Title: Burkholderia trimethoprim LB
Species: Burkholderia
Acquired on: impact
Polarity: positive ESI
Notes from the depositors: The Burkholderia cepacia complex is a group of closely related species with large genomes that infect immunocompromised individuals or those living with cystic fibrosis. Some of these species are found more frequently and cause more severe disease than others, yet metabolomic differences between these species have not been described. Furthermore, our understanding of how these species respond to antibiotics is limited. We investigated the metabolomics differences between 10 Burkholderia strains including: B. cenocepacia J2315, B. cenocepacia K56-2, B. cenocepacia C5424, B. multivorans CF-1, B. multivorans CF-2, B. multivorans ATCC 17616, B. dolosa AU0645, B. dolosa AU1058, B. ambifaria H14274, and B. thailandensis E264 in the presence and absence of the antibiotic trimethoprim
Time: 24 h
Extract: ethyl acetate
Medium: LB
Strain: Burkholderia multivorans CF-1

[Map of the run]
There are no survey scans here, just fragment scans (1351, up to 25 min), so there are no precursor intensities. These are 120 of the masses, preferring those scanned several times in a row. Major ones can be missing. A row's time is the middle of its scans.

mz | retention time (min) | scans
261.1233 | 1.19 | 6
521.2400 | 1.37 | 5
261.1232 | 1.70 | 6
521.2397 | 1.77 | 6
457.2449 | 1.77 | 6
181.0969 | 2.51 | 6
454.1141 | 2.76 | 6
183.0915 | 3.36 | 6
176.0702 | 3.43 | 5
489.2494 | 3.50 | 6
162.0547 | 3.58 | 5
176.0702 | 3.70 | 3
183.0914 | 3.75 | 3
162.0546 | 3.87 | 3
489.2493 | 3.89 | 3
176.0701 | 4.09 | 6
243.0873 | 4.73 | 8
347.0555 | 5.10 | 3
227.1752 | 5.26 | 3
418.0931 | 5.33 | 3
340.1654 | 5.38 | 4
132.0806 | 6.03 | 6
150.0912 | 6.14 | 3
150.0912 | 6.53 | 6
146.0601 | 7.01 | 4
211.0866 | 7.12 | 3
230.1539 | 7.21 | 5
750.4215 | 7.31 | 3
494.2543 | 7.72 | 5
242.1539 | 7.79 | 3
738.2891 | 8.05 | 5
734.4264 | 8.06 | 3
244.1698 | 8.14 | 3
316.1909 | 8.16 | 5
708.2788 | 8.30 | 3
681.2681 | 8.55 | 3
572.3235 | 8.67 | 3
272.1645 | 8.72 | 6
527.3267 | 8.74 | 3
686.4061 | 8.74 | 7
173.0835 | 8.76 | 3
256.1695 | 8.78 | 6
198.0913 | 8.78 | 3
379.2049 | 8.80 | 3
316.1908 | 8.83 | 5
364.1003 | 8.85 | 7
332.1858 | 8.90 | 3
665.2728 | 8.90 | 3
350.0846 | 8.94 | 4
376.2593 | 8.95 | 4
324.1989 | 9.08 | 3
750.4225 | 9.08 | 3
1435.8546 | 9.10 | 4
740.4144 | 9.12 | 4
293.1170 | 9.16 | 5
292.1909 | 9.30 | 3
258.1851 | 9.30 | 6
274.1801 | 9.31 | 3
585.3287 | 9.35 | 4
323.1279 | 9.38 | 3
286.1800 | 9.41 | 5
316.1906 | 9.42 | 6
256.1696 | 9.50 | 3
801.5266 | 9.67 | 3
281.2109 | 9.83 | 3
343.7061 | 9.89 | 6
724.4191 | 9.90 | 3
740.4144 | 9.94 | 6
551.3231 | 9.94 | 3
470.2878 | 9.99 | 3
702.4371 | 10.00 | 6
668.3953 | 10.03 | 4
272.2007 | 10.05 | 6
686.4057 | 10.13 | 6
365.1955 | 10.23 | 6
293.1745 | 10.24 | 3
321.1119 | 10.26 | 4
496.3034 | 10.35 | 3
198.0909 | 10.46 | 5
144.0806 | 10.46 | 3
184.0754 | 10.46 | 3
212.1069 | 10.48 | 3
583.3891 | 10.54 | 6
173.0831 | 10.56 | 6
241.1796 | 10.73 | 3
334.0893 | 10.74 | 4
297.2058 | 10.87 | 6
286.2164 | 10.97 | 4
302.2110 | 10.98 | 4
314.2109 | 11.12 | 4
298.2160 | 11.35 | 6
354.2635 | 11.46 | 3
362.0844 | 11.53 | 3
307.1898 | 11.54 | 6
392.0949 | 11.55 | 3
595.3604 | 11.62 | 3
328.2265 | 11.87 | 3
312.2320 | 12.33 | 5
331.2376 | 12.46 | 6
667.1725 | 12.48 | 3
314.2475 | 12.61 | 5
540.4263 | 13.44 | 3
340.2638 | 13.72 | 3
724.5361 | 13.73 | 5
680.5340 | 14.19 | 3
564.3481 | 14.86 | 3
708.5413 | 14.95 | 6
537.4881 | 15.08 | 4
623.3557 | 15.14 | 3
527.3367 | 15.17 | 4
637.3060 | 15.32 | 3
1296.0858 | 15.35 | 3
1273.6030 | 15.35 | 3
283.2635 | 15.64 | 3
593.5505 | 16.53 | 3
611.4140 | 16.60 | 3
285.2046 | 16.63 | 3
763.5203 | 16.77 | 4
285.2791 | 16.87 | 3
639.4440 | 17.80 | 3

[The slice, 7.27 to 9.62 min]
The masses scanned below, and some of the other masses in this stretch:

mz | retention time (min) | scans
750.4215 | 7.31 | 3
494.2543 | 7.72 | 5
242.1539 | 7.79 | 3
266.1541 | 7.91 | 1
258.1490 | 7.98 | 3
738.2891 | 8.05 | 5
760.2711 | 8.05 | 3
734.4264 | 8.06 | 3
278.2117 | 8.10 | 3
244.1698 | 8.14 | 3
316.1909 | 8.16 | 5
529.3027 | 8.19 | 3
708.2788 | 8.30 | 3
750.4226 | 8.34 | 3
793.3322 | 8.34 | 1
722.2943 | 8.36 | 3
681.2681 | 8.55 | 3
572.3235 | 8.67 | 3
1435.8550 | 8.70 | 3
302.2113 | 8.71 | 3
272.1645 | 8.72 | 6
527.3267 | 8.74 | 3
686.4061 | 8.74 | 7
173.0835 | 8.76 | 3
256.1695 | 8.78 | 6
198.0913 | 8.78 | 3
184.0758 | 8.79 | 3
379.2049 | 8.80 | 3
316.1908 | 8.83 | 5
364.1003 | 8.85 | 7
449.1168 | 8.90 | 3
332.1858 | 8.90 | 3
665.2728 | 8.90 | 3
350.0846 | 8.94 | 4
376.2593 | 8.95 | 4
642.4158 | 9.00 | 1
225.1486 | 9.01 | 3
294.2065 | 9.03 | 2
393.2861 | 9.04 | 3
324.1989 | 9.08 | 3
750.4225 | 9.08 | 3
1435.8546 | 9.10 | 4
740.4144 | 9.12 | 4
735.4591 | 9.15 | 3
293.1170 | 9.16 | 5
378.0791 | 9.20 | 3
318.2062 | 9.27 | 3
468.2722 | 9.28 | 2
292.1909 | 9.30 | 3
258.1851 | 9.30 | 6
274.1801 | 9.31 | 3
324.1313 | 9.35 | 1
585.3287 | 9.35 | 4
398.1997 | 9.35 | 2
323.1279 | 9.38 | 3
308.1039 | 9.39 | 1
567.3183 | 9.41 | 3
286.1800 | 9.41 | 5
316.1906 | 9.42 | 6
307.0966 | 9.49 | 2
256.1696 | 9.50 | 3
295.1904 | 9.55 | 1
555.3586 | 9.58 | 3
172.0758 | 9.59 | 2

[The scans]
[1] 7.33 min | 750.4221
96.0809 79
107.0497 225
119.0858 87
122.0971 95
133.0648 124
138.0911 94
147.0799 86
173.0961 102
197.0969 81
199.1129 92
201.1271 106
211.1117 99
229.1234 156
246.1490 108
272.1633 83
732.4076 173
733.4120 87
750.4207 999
By mass alone: 138.0911 C8H12NO+, 119.0858 C9H11+, 96.0809 C6H10N+. Formula: undetermined. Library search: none.

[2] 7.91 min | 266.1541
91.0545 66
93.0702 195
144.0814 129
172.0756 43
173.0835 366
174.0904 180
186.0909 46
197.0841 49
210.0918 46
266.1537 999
Ion C18H20NO+, likely [M+H]+ of C18H19NO; structure open. Class: Quinolines and derivatives.
Peaks:
91.0545 C7H7+ loss of C11H13NO
93.0702 C7H9+ loss of C11H11NO
144.0814 C10H10N+ loss of C8H10O
172.0756 C11H10NO+ loss of C7H10
173.0835 C11H11NO+•
174.0904 C11H12NO+ loss of C7H8
186.0909 C12H12NO+ loss of C6H8
197.0841 C13H11NO+•
210.0918 C14H12NO+ loss of C4H8
266.1537 C18H20NO+ (precursor)

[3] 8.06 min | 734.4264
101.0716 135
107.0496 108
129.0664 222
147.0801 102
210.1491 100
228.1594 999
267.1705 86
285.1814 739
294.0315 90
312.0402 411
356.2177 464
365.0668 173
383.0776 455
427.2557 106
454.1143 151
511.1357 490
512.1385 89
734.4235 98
By mass alone: 129.0664 C5H9N2O2+, 107.0496 C7H7O+. Formula: undetermined. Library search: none.

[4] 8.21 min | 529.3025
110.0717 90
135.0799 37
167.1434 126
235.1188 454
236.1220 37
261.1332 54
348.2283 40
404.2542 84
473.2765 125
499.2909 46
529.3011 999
Mass differences fit CH2O to 499.2909. By mass alone: 167.1434 C11H19O+. Formula: undetermined. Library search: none.

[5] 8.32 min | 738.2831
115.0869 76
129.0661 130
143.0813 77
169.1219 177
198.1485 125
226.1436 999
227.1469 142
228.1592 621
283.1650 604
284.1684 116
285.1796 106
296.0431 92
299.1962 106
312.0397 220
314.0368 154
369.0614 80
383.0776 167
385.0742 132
By mass alone: 169.1219 C10H17O2+, 143.0813 C6H11N2O2+, 129.0661 C5H9N2O2+, 115.0869 C5H11N2O+. Formula: undetermined. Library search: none.

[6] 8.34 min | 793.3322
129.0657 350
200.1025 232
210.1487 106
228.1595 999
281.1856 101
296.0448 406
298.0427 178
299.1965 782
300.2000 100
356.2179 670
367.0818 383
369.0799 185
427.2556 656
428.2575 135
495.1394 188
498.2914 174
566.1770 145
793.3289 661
By mass alone: 129.0657 C5H9N2O2+. Formula: undetermined. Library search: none.

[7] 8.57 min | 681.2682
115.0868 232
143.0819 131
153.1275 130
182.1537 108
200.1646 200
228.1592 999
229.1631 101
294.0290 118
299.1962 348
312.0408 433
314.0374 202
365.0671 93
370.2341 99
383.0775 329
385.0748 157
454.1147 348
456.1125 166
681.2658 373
By mass alone: 153.1275 C10H17O+, 143.0819 C6H11N2O2+, 115.0868 C5H11N2O+. Formula: undetermined. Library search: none.

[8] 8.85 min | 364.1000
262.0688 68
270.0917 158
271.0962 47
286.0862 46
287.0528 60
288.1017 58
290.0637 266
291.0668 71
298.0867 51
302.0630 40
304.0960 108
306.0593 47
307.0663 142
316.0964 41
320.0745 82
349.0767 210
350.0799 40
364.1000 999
Ion C21H18NO3S+, likely [M+H]+ of C21H17NO3S; structure open.
Peaks:
262.0688 C17H12NS+ loss of C4H6O3
270.0917 C19H12NO+ loss of C2H6O2S
286.0862 C19H12NO2+ loss of C2H6OS
287.0528 C19H11OS+ loss of C2H7NO2
288.1017 C19H14NO2+ loss of C2H4OS
290.0637 C18H12NOS+ loss of C3H6O2
298.0867 C20H12NO2+
302.0630 C19H12NOS+ loss of C2H6O2
304.0960 C19H14NO3+ loss of C2H4S
306.0593 C18H12NO2S+ loss of C3H6O
307.0663 C18H13NO2S+•
316.0964 C20H14NO3+ loss of CH4S
320.0745 C19H14NO2S+ loss of C2H4O
349.0767 C20H15NO3S+•
364.1000 C21H18NO3S+ (precursor)

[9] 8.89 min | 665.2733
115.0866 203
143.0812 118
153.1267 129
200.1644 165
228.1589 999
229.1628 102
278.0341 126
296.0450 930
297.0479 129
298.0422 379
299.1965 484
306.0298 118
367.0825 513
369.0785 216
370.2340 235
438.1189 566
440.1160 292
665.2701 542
By mass alone: 143.0812 C6H11N2O2+, 115.0866 C5H11N2O+. Formula: undetermined. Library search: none.

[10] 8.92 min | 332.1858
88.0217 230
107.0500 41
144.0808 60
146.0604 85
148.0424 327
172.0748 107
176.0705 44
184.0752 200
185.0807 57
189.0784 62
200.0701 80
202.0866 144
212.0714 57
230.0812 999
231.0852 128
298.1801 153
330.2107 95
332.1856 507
Ion formula C19H26NO4+; adduct and structure open. Class: Quinolines and derivatives.
Peaks:
107.0500 C7H7O+
144.0808 C10H10N+ loss of C9H16O4
146.0604 C9H8NO+ loss of C10H18O3
172.0748 C11H10NO+ loss of C8H16O3
176.0705 C10H10NO2+ loss of C9H16O2
184.0752 C12H10NO+ loss of C7H16O3
200.0701 C12H10NO2+ loss of C7H16O2
202.0866 C12H12NO2+ loss of C7H14O2
230.0812 C13H12NO3+ loss of C6H14O
332.1856 C19H26NO4+ (precursor)

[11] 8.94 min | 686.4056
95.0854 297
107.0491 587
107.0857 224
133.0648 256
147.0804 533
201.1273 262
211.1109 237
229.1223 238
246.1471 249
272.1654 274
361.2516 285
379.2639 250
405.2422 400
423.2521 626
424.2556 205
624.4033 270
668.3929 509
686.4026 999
Tentative formulas, best first: C42H56NO7+, score 0.86. The first would be C42H55NO7 as [M+H]+. Assuming C42H56NO7+: assigned ions: 668.3929 C42H54NO6+, 624.4033 C41H54NO4+, 423.2521 C27H35O4+, 405.2422 C27H33O3+, 379.2639 C26H35O2+, 361.2516 C26H33O+, 272.1654 C17H22NO2+, 229.1223 C15H17O2+, 211.1109 C15H15O+, 201.1273 C14H17O+, 147.0804 C10H11O+, 133.0648 C9H9O+, 107.0857 C8H11+, 107.0491 C7H7O+, 95.0854 C7H11+. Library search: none.

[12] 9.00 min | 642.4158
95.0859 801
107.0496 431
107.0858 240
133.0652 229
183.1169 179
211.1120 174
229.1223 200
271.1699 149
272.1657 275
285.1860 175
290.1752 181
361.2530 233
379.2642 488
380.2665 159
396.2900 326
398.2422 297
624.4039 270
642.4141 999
Mass differences fit H2O to 624.4039. By mass alone: 107.0858 C8H11+, 107.0496 C7H7O+, 95.0859 C7H11+. Formula: undetermined. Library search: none.

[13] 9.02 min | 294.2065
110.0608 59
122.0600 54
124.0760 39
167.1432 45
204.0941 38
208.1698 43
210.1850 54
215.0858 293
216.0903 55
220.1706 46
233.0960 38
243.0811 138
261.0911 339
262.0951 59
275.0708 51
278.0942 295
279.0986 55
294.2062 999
By mass alone: 167.1432 C11H19O+, 124.0760 C7H10NO+, 122.0600 C7H8NO+. Formula: undetermined. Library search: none.

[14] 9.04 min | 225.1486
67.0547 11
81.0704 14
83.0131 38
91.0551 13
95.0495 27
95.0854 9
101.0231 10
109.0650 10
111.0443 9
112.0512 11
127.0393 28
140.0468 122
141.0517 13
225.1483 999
Ion C13H21O3+, likely [M+H]+ of C13H20O3; structure open.
Peaks:
67.0547 C5H7+ loss of C8H14O3
81.0704 C6H9+ loss of C7H12O3
83.0131 C4H3O2+ loss of C9H18O
91.0551 C7H7+ loss of C6H14O3
95.0495 C6H7O+ loss of C7H14O2
95.0854 C7H11+ loss of C6H10O3
101.0231 C4H5O3+ loss of C9H16
109.0650 C7H9O+ loss of C6H12O2
111.0443 C6H7O2+ loss of C7H14O
127.0393 C6H7O3+ loss of C7H14
140.0468 C7H8O3+•
225.1483 C13H21O3+ (precursor)
Candidates for C13H20O3 [M+H]+, with the chance of each:
0.13 Violapyrone I, CCCCCCCc1cc(O)c(C)c(=O)o1
0.08 Violapyrone B, Cc1c(O)cc(CCCCC(C)C)oc1=O
0.79 not listed

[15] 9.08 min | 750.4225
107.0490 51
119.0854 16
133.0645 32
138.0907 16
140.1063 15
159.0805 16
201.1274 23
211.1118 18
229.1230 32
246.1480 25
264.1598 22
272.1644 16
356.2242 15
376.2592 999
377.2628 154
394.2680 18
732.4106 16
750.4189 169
By mass alone: 107.0490 C7H7O+. Formula: undetermined. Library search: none.

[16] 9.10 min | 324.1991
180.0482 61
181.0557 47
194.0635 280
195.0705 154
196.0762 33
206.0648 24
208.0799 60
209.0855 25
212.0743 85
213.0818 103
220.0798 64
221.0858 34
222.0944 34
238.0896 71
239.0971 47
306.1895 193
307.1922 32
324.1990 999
Ion formula probably C18H30NO2S+.
Peaks:
180.0482 C9H10NOS+ loss of C9H20O
181.0557 C9H11NOS+•
194.0635 C10H12NOS+ loss of C8H18O
195.0705 C10H13NOS+•
212.0743 C10H14NO2S+ loss of C8H16
213.0818 C10H15NO2S+•
221.0858 C12H15NOS+•
222.0944 C12H16NOS+ loss of C6H14O
238.0896 C12H16NO2S+ loss of C6H14
239.0971 C12H17NO2S+•
306.1895 C18H28NOS+ loss of H2O
324.1990 C18H30NO2S+ (precursor)

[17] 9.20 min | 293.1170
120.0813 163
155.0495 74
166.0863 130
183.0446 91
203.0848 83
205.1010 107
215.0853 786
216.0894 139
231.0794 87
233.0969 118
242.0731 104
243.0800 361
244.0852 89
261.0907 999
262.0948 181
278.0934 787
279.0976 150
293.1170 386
Precursor ion composition C19H17O3+; no structure assigned.
Peaks:
155.0495 C11H7O+ loss of C8H10O2
183.0446 C12H7O2+ loss of C7H10O
203.0848 C16H11+ loss of C3H6O3
205.1010 C16H13+ loss of C3H4O3
215.0853 C17H11+ loss of C2H6O3
231.0794 C17H11O+ loss of C2H6O2
242.0731 C18H10O+•
243.0800 C18H11O+
261.0907 C18H13O2+ loss of CH4O
278.0934 C18H14O3+•
293.1170 C19H17O3+ (precursor)

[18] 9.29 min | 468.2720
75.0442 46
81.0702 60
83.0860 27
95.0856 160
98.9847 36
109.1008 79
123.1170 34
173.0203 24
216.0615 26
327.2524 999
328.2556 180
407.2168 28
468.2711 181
Ion formula C21H43NO8P+; adduct and structure open.
Peaks:
75.0442 C3H7O2+
81.0702 C6H9+
95.0856 C7H11+
109.1008 C8H13+
327.2524 C19H35O4+ loss of C2H8NO4P
468.2711 C21H43NO8P+ (precursor)

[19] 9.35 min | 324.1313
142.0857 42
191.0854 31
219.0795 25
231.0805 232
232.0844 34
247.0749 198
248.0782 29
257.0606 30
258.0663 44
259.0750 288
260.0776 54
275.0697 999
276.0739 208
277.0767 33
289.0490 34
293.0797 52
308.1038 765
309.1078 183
Ion C20H19O4+, likely [M+H]+ of C20H18O4; structure open. Class: Benzene and substituted derivatives. The selected precursor is its M+1 isotope peak.

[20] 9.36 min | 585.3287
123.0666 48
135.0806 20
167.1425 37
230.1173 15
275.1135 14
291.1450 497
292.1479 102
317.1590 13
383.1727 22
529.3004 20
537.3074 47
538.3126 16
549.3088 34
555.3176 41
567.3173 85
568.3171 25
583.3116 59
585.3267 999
Mass differences fit H2O to 567.3173. By mass alone: 123.0666 C5H7N4+. Formula: undetermined. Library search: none.

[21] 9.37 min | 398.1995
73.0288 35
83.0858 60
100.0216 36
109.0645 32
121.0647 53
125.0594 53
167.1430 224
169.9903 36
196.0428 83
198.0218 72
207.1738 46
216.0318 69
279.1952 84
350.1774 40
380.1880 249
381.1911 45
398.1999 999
Precursor ion composition C20H32NO5S+; no structure assigned.
Peaks:
73.0288 C3H5O2+
83.0858 C6H11+
100.0216 C4H6NS+
109.0645 C7H9O+
121.0647 C8H9O+
125.0594 C7H9O2+
167.1430 C11H19O+
169.9903 C6H4NO3S+
196.0428 C9H10NO2S+
198.0218 C8H8NO3S+
207.1738 C14H23O+ loss of C6H9NO4S
216.0318 C8H10NO4S+ loss of C12H22O
279.1952 C17H27O3+ loss of C3H5NO2S
350.1774 C19H28NO3S+ loss of CH4O2
380.1880 C20H30NO4S+ loss of H2O
398.1999 C20H32NO5S+ (precursor)

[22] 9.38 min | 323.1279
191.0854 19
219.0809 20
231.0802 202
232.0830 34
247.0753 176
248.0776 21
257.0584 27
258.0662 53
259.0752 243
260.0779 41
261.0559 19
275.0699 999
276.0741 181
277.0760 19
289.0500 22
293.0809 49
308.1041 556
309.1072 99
Ion C20H19O4+, likely [M+H]+ of C20H18O4; structure open.
Peaks:
231.0802 C17H11O+ loss of C3H8O3
247.0753 C17H11O2+ loss of C3H8O2
259.0752 C18H11O2+
275.0699 C18H11O3+
293.0809 C18H13O4+ loss of C2H6
308.1041 C19H16O4+•
Candidates for C20H18O4 [M+H]+, with the chance of each:
0.07 4''-Deoxyterphenyllin, COc1cc(-c2ccccc2)c(OC)c(O)c1-c1ccc(O)cc1
0.07 2,5-dimethoxy-3,6-diphenylbenzene-1,4-diol, COc1c(O)c(-c2ccccc2)c(OC)c(O)c1-c1ccccc1
0.07 4,6-dimethoxy-2,5-diphenylbenzene-1,3-diol, COc1c(O)c(-c2ccccc2)c(O)c(OC)c1-c1ccccc1
0.06 3-(4-hydroxyphenyl)-2,5-dimethoxy-6-phenylphenol, COc1cc(-c2ccc(O)cc2)c(OC)c(O)c1-c1ccccc1
0.73 not listed

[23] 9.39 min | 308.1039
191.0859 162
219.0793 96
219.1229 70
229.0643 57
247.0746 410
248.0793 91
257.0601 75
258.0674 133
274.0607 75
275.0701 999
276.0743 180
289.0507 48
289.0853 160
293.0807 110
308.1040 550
Tentative formulas, best first: C15H19NO4P+, score 0.66. The first would be C15H18NO4P as [M+H]+. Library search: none.

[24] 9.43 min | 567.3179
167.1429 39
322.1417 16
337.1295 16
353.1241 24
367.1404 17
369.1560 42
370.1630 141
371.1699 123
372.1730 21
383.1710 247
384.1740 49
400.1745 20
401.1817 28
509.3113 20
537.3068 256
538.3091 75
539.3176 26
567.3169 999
Mass differences fit CH2O to 537.3068. By mass alone: 167.1429 C11H19O+. Tentative formulas, best first: C31H43N4O6+, score 0.16. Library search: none.

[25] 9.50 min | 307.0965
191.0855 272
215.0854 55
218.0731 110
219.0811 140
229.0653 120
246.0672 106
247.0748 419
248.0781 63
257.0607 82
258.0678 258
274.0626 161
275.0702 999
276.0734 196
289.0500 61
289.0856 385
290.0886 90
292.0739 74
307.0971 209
Ion formula C19H15O4+; adduct and structure open.
Peaks:
191.0855 C15H11+ loss of C4H4O4
215.0854 C17H11+ loss of C2H4O4
218.0731 C16H10O+•
219.0811 C16H11O+ loss of C3H4O3
229.0653 C17H9O+ loss of C2H6O3
246.0672 C17H10O2+•
247.0748 C17H11O2+ loss of C2H4O2
258.0678 C18H10O2+•
274.0626 C18H10O3+•
275.0702 C18H11O3+ loss of CH4O
289.0856 C19H13O3+ loss of H2O
307.0971 C19H15O4+ (precursor)

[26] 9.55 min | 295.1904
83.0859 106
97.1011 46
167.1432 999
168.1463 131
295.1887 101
Ion formula probably C17H27O4+.
Peaks:
83.0859 C6H11+
97.1011 C7H13+ loss of C10H14O4
167.1432 C11H19O+ loss of C6H8O3
295.1887 C17H27O4+ (precursor)

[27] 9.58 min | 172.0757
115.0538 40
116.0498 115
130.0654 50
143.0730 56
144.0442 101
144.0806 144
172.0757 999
Ion formula C11H10NO+; adduct and structure open.
Peaks:
115.0538 C9H7+ loss of C2H3NO
116.0498 C8H6N+ loss of C3H4O
130.0654 C9H8N+ loss of C2H2O
143.0730 C10H9N+•
144.0442 C9H6NO+ loss of C2H4
144.0806 C10H10N+ loss of CO
172.0757 C11H10NO+ (precursor)

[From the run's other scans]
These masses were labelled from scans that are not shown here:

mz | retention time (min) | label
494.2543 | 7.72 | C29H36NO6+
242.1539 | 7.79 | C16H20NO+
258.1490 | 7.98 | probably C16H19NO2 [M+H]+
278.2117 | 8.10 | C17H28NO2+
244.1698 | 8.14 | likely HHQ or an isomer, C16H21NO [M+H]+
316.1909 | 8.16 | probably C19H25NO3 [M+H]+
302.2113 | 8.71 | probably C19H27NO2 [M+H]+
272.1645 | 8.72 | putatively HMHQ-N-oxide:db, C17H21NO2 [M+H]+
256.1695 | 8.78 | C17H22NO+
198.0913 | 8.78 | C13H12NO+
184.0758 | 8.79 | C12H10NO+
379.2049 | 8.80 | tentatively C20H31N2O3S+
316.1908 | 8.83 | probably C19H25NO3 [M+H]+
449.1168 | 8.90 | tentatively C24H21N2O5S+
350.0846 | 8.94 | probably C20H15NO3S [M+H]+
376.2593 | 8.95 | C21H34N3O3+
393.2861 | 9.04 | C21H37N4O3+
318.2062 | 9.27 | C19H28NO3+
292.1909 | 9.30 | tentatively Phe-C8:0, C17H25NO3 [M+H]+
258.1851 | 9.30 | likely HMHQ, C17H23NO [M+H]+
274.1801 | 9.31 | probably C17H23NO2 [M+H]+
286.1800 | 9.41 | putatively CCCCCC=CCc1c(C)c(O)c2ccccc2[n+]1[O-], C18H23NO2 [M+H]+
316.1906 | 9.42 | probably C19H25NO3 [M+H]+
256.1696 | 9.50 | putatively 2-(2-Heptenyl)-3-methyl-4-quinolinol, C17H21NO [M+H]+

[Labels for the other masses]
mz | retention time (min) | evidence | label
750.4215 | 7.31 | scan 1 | unknown
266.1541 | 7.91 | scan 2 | probably C18H19NO [M+H]+
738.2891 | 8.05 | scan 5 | unknown
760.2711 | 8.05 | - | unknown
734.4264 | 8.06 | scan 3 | unknown
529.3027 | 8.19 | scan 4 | unknown
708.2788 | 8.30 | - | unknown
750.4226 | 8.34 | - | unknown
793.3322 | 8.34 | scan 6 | unknown
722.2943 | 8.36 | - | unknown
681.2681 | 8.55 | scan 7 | unknown
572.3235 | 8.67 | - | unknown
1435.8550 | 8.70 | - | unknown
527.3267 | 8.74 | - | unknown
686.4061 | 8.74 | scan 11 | unknown
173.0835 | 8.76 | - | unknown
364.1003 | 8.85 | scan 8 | probably C21H17NO3S [M+H]+
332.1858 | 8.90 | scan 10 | C19H26NO4+
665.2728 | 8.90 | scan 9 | unknown
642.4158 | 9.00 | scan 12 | unknown
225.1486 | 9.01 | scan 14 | probably C13H20O3 [M+H]+
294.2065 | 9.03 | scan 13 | unknown
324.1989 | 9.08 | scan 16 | tentatively C18H30NO2S+
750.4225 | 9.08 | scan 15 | unknown
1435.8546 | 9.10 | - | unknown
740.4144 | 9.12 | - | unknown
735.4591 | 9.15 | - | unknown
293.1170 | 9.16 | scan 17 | C19H17O3+
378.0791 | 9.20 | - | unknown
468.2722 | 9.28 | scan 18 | C21H43NO8P+
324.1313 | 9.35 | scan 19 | perhaps an isotope peak of C20H19O4+
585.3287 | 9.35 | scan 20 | unknown
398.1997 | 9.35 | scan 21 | C20H32NO5S+
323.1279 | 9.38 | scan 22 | probably C20H18O4 [M+H]+
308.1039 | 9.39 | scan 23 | unknown
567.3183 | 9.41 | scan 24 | unknown
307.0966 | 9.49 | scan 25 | C19H15O4+
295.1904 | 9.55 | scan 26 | tentatively C17H27O4+
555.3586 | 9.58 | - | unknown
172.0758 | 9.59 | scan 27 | C11H10NO+